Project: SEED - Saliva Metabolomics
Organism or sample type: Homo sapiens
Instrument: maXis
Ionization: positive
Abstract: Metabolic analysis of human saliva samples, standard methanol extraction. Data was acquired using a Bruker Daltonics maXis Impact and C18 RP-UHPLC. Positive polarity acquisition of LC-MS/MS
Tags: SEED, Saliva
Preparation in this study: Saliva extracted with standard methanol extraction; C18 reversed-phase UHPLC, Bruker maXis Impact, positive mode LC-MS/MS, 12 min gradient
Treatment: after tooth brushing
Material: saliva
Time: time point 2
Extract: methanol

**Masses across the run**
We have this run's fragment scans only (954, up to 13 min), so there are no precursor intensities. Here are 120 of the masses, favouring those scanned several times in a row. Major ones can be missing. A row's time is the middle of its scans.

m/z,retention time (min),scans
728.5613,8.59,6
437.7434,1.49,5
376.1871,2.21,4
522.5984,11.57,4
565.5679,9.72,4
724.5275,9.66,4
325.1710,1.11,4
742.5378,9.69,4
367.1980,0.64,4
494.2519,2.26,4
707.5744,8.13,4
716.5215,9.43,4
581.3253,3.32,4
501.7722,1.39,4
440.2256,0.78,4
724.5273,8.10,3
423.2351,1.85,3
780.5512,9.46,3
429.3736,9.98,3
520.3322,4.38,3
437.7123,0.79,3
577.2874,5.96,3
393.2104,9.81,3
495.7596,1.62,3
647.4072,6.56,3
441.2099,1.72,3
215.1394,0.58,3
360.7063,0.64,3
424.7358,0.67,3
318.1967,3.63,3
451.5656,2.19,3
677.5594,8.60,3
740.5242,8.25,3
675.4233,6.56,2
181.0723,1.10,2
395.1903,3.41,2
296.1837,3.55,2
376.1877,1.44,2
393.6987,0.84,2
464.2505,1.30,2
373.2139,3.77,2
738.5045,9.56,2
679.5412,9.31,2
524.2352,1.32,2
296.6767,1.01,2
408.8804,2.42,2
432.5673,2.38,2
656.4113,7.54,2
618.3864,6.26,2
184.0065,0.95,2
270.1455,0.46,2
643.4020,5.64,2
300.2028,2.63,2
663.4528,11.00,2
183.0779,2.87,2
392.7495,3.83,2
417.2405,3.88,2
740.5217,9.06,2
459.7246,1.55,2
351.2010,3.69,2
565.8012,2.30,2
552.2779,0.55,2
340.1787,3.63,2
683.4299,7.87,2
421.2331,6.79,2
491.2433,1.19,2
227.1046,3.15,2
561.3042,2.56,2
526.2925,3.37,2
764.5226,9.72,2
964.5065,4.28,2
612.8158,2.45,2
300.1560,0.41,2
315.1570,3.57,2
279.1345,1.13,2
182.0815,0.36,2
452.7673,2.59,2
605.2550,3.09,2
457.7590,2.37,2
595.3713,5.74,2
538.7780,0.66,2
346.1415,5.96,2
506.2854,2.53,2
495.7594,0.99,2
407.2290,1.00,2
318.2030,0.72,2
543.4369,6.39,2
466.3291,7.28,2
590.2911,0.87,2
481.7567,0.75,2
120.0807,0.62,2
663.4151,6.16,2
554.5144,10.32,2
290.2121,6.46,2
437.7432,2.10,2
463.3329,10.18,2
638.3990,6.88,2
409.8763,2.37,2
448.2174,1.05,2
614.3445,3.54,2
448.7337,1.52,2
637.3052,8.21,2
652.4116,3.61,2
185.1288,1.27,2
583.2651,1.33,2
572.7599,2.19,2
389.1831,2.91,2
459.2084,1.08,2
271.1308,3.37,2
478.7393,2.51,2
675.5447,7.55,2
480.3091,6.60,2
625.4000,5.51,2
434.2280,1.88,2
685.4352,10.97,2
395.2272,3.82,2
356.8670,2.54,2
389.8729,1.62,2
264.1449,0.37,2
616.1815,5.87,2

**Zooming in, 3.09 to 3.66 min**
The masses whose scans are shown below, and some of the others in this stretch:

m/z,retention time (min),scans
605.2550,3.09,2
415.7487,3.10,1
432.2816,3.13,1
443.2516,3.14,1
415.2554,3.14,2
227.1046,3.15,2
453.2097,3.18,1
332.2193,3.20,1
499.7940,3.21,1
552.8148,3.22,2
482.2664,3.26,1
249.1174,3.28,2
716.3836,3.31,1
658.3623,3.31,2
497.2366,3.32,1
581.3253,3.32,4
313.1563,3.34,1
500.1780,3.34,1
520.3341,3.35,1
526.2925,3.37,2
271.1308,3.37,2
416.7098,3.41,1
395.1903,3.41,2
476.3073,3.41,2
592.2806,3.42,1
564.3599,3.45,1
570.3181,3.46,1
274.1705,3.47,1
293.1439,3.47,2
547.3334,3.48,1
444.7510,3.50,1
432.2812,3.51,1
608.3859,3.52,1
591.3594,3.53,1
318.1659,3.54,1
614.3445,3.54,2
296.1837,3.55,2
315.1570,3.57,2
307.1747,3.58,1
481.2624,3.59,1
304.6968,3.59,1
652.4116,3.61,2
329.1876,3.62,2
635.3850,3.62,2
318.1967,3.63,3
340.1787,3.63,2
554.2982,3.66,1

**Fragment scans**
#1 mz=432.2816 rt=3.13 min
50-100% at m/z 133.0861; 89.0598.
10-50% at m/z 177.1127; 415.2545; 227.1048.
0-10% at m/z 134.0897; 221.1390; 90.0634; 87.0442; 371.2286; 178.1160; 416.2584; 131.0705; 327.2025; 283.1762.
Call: Likely Nonaethylene glycol, OCCOCCOCCOCCOCCOCCOCCOCCOCCO (C18H38O10, [M+NH4]+). Class: Organooxygen compounds.
Peak formulas, by exact mass: 89.0598 = C4H9O2+ from *CCOCCO; 221.1390 = C10H21O5+ from *CCOCCOCCOCCOCCO; 415.2545 = C18H39O10+
Chance of each structure for C18H38O10 [M+NH4]+: Nonaethylene glycol, OCCOCCOCCOCCOCCOCCOCCOCCOCCO 0.87; something else 0.13

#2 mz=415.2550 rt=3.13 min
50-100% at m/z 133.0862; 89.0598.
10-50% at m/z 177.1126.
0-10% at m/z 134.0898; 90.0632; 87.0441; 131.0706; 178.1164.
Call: Appears at about the same time as scan 1, and the two masses fit one molecule, C18H38O10, as [M+NH4]+ there and [M+H]+ here. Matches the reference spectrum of Nonaethylene glycol. Formula C18H38O10, ion [M+H]+, structure OCCOCCOCCOCCOCCOCCOCCOCCOCCO. Compound class: Organic oxygen compounds / Organooxygen compounds.
Peak formulas, by exact mass: 87.0441 = C4H7O2+; 89.0598 = C4H9O2+ from *CCOCCO; 131.0706 = C6H11O3+

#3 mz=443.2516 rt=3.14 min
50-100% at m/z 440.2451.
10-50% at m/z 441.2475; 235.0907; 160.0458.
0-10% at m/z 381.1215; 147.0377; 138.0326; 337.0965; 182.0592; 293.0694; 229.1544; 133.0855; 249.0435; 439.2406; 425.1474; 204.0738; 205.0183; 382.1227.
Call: Tentative composition C20H35N4O7+. This scan alone may not settle the call. Some main peaks are unassigned, so the spectrum may be mixed.

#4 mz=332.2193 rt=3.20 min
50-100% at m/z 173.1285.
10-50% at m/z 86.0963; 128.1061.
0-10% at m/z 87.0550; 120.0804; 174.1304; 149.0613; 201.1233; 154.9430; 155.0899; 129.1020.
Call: Ion C15H30N3O5+, likely [M+H]+ of C15H29N3O5; structure open. Class: Carboxylic acids and derivatives.
Peak formulas, by exact mass: 86.0963 = C5H12N+; 87.0550 = C3H7N2O+; 128.1061 = C7H14NO+; 173.1285 = C8H17N2O2+
Chance of each structure for C15H29N3O5 [M+H]+: Ser-Ile-Ile, CCC(C)C(NC(=O)C(NC(=O)C(N)CO)C(C)CC)C(=O)O 0.16; Ser-Ile-Leu, CCC(C)C(NC(=O)C(N)CO)C(=O)NC(CC(C)C)C(=O)O 0.10; Ser-Leu-Leu, CC(C)CC(NC(=O)C(CC(C)C)NC(=O)C(N)CO)C(=O)O 0.04; Ser-Leu-Ile, CCC(C)C(NC(=O)C(CC(C)C)NC(=O)C(N)CO)C(=O)O 0.04; something else 0.66

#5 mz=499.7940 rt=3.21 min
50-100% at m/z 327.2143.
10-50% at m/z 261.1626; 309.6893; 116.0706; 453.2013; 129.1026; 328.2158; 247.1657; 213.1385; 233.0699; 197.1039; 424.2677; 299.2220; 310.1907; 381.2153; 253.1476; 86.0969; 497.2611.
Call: Fragments with one fitting formula: 129.1026 C6H13N2O+, 116.0706 C5H10NO2+, 86.0969 C5H12N+. Formula: undetermined. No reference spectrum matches.

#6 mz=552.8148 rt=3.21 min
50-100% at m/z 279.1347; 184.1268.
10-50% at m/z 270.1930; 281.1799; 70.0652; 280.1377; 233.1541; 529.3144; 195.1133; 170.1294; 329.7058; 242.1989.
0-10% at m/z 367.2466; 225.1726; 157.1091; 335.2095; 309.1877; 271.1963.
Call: Fragments with one fitting formula: 70.0652 C4H8N+. Formula: undetermined. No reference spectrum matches.

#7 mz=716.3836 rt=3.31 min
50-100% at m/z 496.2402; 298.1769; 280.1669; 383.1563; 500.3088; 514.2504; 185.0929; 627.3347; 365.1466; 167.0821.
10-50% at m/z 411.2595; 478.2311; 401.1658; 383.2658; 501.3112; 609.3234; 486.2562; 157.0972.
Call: Ion C31H54N7O12+, likely [M+H]+ of C31H53N7O12; structure open. Class: Polypeptides.
Peak formulas, by exact mass: 157.0972 = C7H13N2O2+; 167.0821 = C8H11N2O2+; 185.0929 = C8H13N2O3+; 365.1466 = C16H21N4O6+; 514.2504 = C22H36N5O9+; 609.3234 = C28H45N6O9+; 627.3347 = C28H47N6O10+

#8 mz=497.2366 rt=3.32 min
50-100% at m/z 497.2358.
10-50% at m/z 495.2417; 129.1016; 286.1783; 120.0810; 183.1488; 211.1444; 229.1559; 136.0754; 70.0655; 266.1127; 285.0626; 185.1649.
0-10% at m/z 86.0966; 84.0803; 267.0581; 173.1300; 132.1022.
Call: Mass differences fit C12H20O10 to 173.1300. Fragments with one fitting formula: 132.1022 C6H14NO2+, 120.0810 C8H10N+, 86.0966 C5H12N+, 84.0803 C5H10N+, 70.0655 C4H8N+. Formula: undetermined. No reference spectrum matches.

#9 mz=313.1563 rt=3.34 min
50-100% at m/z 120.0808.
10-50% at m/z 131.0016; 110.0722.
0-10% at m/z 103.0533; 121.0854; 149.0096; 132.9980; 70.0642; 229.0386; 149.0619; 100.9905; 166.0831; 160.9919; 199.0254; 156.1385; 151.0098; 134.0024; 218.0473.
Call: Ion C18H21N2O3+, likely [M+H]+ of C18H20N2O3; structure open. Class: Carboxylic acids and derivatives.
Peak formulas, by exact mass: 70.0642 = C4H8N+; 103.0533 = C8H7+; 120.0808 = C8H10N+
Chance of each structure for C18H20N2O3 [M+H]+: Phe-Phe, NC(Cc1ccccc1)C(=O)NC(Cc1ccccc1)C(=O)O 0.34; something else 0.66

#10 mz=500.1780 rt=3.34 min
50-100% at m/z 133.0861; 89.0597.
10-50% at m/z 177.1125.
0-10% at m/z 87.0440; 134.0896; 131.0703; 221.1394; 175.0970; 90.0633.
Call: Ranked ion formulas (unconfirmed): C22H30NO12+ 0.83. Top candidate: [M+NH4]+ of C22H26O12. Assuming C22H30NO12+: peaks explained: 89.0597 C4H9O2+, 87.0440 C4H7O2+. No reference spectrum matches.

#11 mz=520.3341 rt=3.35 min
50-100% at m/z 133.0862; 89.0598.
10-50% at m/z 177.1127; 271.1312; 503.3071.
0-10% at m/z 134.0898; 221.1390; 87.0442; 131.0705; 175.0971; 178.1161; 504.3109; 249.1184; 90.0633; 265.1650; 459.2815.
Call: [M+NH4]+ of undecaethylene glycol (C22H46O12); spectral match. OCCOCCOCCOCCOCCOCCOCCOCCOCCOCCOCCO. Compound class: Organic oxygen compounds > Organooxygen compounds.
Peak formulas, by exact mass: 87.0442 = C4H7O2+; 89.0598 = C4H9O2+ from *CCOCCO; 131.0705 = C6H11O3+; 175.0971 = C8H15O4+; 221.1390 = C10H21O5+ from *CCOCCOCCOCCOCCO; 503.3071 = C22H47O12+

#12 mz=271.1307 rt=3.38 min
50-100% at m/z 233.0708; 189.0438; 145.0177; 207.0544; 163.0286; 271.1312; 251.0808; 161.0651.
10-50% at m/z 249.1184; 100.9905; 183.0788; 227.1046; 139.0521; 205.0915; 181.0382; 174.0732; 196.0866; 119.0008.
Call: Likely calcium adduct ion: CaC9H24N2O3Na+.

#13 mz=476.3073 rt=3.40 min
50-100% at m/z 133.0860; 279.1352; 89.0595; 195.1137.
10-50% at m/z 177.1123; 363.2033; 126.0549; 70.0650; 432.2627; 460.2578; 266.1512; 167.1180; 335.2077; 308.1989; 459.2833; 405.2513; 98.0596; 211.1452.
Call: Tentative composition C20H46NO11+. Class: Organooxygen compounds.
Peak formulas, by exact mass: 89.0595 = C4H9O2+; 363.2033 = C17H31O8+

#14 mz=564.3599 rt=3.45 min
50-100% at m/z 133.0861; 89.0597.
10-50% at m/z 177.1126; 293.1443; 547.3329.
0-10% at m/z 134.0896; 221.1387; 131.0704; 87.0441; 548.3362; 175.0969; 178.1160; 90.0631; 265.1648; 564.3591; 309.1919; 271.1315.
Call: C24H50O13, seen as [M+NH4]+. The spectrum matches dodecaethylene glycol, OCCOCCOCCOCCOCCOCCOCCOCCOCCOCCOCCOCCO (MSI level 2). Belongs to Organic oxygen compounds > Organooxygen compounds.
Peak formulas, by exact mass: 87.0441 = C4H7O2+; 89.0597 = C4H9O2+ from *CCOCCO; 131.0704 = C6H11O3+; 175.0969 = C8H15O4+; 221.1387 = C10H21O5+ from *CCOCCOCCOCCOCCO; 265.1648 = C12H25O6+ from *CCOCCOCCOCCOCCOCCO; 309.1919 = C14H29O7+ from *CCOCCOCCOCCOCCOCCOCCO; 547.3329 = C24H51O13+; 564.3591 = C24H54NO13+ (precursor)

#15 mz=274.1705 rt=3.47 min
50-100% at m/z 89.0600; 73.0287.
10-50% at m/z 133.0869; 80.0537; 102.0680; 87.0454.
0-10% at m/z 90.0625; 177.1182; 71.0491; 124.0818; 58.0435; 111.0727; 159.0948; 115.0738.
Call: Fragments with one fitting formula: 73.0287 C3H5O2+. Formula: undetermined. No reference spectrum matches.

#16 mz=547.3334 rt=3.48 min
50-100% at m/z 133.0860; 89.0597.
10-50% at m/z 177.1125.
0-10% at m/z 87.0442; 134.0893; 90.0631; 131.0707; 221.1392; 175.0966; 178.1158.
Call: Elutes with scan 14, and together they fit one molecule, C24H50O13, as [M+NH4]+ there and [M+H]+ here. Likely dodecaethylene glycol, OCCOCCOCCOCCOCCOCCOCCOCCOCCOCCOCCOCCO (C24H50O13, [M+H]+). Class: Organooxygen compounds.
Peak formulas, by exact mass: 87.0442 = C4H7O2+; 89.0597 = C4H9O2+ from *CCOCCO; 131.0707 = C6H11O3+
Chance of each structure for C24H50O13 [M+H]+: dodecaethylene glycol, OCCOCCOCCOCCOCCOCCOCCOCCOCCOCCOCCOCCO 0.83; something else 0.17

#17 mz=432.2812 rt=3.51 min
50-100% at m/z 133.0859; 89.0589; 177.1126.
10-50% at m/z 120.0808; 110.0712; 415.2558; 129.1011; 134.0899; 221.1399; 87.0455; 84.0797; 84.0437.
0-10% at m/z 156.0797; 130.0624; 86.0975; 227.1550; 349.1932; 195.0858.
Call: The ion is C18H42NO10+. Class: Organooxygen compounds.
Peak formulas, by exact mass: 89.0589 = C4H9O2+; 195.0858 = C7H15O6+; 415.2558 = C18H39O10+

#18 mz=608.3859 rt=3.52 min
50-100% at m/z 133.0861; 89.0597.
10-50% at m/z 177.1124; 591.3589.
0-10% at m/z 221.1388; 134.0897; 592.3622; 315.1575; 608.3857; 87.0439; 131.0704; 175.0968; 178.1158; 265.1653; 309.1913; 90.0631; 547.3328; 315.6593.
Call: Level 2: HO-PEG13-OH | C26H54O14 | [M+NH4]+ | OCCOCCOCCOCCOCCOCCOCCOCCOCCOCCOCCOCCOCCO.
Peak formulas, by exact mass: 87.0439 = C4H7O2+; 89.0597 = C4H9O2+ from *CCOCCO; 221.1388 = C10H21O5+ from *CCOCCOCCOCCOCCO; 265.1653 = C12H25O6+ from *CCOCCOCCOCCOCCOCCO; 309.1913 = C14H29O7+ from *CCOCCOCCOCCOCCOCCOCCO; 608.3857 = C26H58NO14+ (precursor)

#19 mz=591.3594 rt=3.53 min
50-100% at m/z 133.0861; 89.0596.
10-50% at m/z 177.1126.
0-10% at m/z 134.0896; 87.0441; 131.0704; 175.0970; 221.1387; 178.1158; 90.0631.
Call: Comes out with scan 18, and the two masses fit one molecule, C26H54O14, as [M+NH4]+ there and [M+H]+ here. C26H54O14, seen as [M+H]+. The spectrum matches HO-PEG13-OH, OCCOCCOCCOCCOCCOCCOCCOCCOCCOCCOCCOCCOCCO (MSI level 2).
Peak formulas, by exact mass: 87.0441 = C4H7O2+; 89.0596 = C4H9O2+ from *CCOCCO; 131.0704 = C6H11O3+; 175.0970 = C8H15O4+; 221.1387 = C10H21O5+ from *CCOCCOCCOCCOCCO

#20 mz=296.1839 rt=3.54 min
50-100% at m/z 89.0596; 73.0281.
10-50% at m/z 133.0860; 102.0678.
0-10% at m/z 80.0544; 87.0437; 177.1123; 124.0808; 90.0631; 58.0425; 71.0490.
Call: Fragments with one fitting formula: 89.0596 C4H9O2+, 87.0437 C4H7O2+, 73.0281 C3H5O2+. Ranked ion formulas (unconfirmed): C14H27NNaO4+ 0.13. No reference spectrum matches.

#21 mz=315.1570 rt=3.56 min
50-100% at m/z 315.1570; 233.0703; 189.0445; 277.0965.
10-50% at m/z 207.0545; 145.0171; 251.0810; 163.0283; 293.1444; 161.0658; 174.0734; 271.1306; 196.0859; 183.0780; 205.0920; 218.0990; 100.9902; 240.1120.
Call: Formula: undetermined. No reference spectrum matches.

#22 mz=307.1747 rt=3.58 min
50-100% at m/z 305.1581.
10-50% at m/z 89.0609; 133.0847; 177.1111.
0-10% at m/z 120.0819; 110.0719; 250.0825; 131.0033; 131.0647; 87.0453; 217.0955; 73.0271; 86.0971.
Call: Ranked ion formulas (unconfirmed): C14H27O7+ 0.08. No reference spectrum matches.

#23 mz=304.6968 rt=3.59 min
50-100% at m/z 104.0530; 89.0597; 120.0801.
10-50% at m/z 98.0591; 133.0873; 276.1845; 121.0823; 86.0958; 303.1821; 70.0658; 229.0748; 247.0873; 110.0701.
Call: Fragments with one fitting formula: 89.0597 C4H9O2+, 86.0958 C5H12N+, 70.0658 C4H8N+. Formula: undetermined. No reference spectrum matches.

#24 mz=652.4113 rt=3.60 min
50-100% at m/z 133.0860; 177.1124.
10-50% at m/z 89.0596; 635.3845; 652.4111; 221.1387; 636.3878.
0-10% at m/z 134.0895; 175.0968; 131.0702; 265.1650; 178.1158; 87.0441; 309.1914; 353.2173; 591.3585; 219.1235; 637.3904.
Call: Tentative: HO-PEG14-OH (C28H58O15, [M+NH4]+), OCCOCCOCCOCCOCCOCCOCCOCCOCCOCCOCCOCCOCCOCCO, or a close isomer.
Peak formulas, by exact mass: 87.0441 = C4H7O2+; 89.0596 = C4H9O2+; 131.0702 = C6H11O3+; 175.0968 = C8H15O4+; 221.1387 = C10H21O5+; 353.2173 = C16H33O8+; 652.4111 = C28H62NO15+ (precursor)

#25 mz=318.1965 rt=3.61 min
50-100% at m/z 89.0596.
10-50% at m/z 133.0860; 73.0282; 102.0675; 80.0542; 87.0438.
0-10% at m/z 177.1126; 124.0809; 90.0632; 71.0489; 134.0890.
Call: Fragments with one fitting formula: 89.0596 C4H9O2+, 87.0438 C4H7O2+, 73.0282 C3H5O2+. Formula: undetermined. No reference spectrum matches.

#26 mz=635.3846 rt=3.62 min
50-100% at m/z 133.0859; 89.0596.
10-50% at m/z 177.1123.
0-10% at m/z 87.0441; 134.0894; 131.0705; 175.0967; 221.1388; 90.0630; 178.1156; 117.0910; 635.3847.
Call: Comes out with scan 24, and together they fit one molecule, C28H58O15, as [M+NH4]+ there and [M+H]+ here. Likely HO-PEG14-OH, OCCOCCOCCOCCOCCOCCOCCOCCOCCOCCOCCOCCOCCOCCO (C28H58O15, [M+H]+). Class: Organooxygen compounds.
Peak formulas, by exact mass: 87.0441 = C4H7O2+; 89.0596 = C4H9O2+ from *CCOCCO; 131.0705 = C6H11O3+; 175.0967 = C8H15O4+; 221.1388 = C10H21O5+ from *CCOCCOCCOCCOCCO; 635.3847 = C28H59O15+ (precursor)
Chance of each structure for C28H58O15 [M+H]+: HO-PEG14-OH, OCCOCCOCCOCCOCCOCCOCCOCCOCCOCCOCCOCCOCCOCCO 0.82; something else 0.18

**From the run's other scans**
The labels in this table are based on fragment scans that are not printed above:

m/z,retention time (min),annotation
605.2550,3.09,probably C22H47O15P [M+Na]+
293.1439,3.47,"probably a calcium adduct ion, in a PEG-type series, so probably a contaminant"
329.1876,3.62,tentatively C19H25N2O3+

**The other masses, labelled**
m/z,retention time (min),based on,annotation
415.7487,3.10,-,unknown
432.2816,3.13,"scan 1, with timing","probably [M+NH4]+ of the molecule that gives 415.2554 (putatively Nonaethylene glycol), usually a lab contaminant"
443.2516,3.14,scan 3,tentatively C20H35N4O7+ (the spectrum may be mixed)
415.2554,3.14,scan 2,"putatively Nonaethylene glycol, C18H38O10 [M+H]+, usually a lab contaminant"
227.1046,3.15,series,"probably a PEG-type polymer or detergent, in a series with steps of C2H4O"
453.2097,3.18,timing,"probably [M+K]+ of the molecule that gives 415.2554 (putatively Nonaethylene glycol), usually a lab contaminant"
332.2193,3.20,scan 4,probably C15H29N3O5 [M+H]+
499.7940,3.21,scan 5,unknown
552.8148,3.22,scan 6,unknown
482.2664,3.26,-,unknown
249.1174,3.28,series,"probably a PEG-type polymer or detergent, in a series with steps of C2H4O"
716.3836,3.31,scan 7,probably C31H53N7O12 [M+H]+
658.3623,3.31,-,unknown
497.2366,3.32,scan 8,unknown
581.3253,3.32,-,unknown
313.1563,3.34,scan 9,probably C18H20N2O3 [M+H]+
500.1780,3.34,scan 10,unknown
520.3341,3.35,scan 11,"putatively undecaethylene glycol, C22H46O12 [M+NH4]+, usually a lab contaminant"
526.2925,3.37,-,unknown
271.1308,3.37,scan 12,"probably a calcium adduct ion, in a PEG-type series, so probably a contaminant"
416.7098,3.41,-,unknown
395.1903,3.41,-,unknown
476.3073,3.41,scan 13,"tentatively C20H46NO11+, in a PEG-type series, so probably a contaminant"
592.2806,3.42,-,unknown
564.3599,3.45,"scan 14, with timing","probably [M+NH4]+ of the molecule that gives 547.3334 (likely dodecaethylene glycol), usually a lab contaminant"
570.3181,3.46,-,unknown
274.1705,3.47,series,"probably a PEG-type polymer or detergent, in a series with steps of C2H4O"
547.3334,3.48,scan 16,"likely dodecaethylene glycol, C24H50O13 [M+H]+, usually a lab contaminant"
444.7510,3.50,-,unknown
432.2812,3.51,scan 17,"C18H42NO10+, in a PEG-type series, so probably a contaminant"
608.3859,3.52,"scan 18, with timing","probably [M+NH4]+ of the molecule that gives 591.3594 (putatively HO-PEG13-OH), usually a lab contaminant"
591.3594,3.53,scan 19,"putatively HO-PEG13-OH, C26H54O14 [M+H]+, usually a lab contaminant"
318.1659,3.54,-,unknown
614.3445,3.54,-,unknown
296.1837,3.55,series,"probably a PEG-type polymer or detergent, in a series with steps of C2H4O"
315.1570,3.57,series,"probably a PEG-type polymer or detergent, in a series with steps of C2H4O"
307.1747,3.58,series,"probably a PEG-type polymer or detergent, in a series with steps of C2H4O"
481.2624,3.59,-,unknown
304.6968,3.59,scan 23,unknown
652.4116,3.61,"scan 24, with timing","probably [M+NH4]+ of the molecule that gives 635.3850 (likely HO-PEG14-OH), usually a lab contaminant"
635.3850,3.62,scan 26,"likely HO-PEG14-OH, C28H58O15 [M+H]+, usually a lab contaminant"
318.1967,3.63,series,"probably a PEG-type polymer or detergent, in a series with steps of C2H4O"
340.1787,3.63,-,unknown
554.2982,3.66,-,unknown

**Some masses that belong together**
- At 3.14 min, 3 masses probably come from one molecule, putatively Nonaethylene glycol (C18H38O10), usually a lab contaminant: 415.2554 [M+H]+, 432.2816 [M+NH4]+ and 453.2097 [M+K]+.
- At 3.48 min, 2 masses probably come from one molecule, likely dodecaethylene glycol (C24H50O13), usually a lab contaminant: 547.3334 [M+H]+ and 564.3599 [M+NH4]+.
- At 3.53 min, 2 masses probably come from one molecule, putatively HO-PEG13-OH (C26H54O14), usually a lab contaminant: 591.3594 [M+H]+ and 608.3859 [M+NH4]+.
- At 3.62 min, 2 masses probably come from one molecule, likely HO-PEG14-OH (C28H58O15), usually a lab contaminant: 635.3850 [M+H]+ and 652.4116 [M+NH4]+.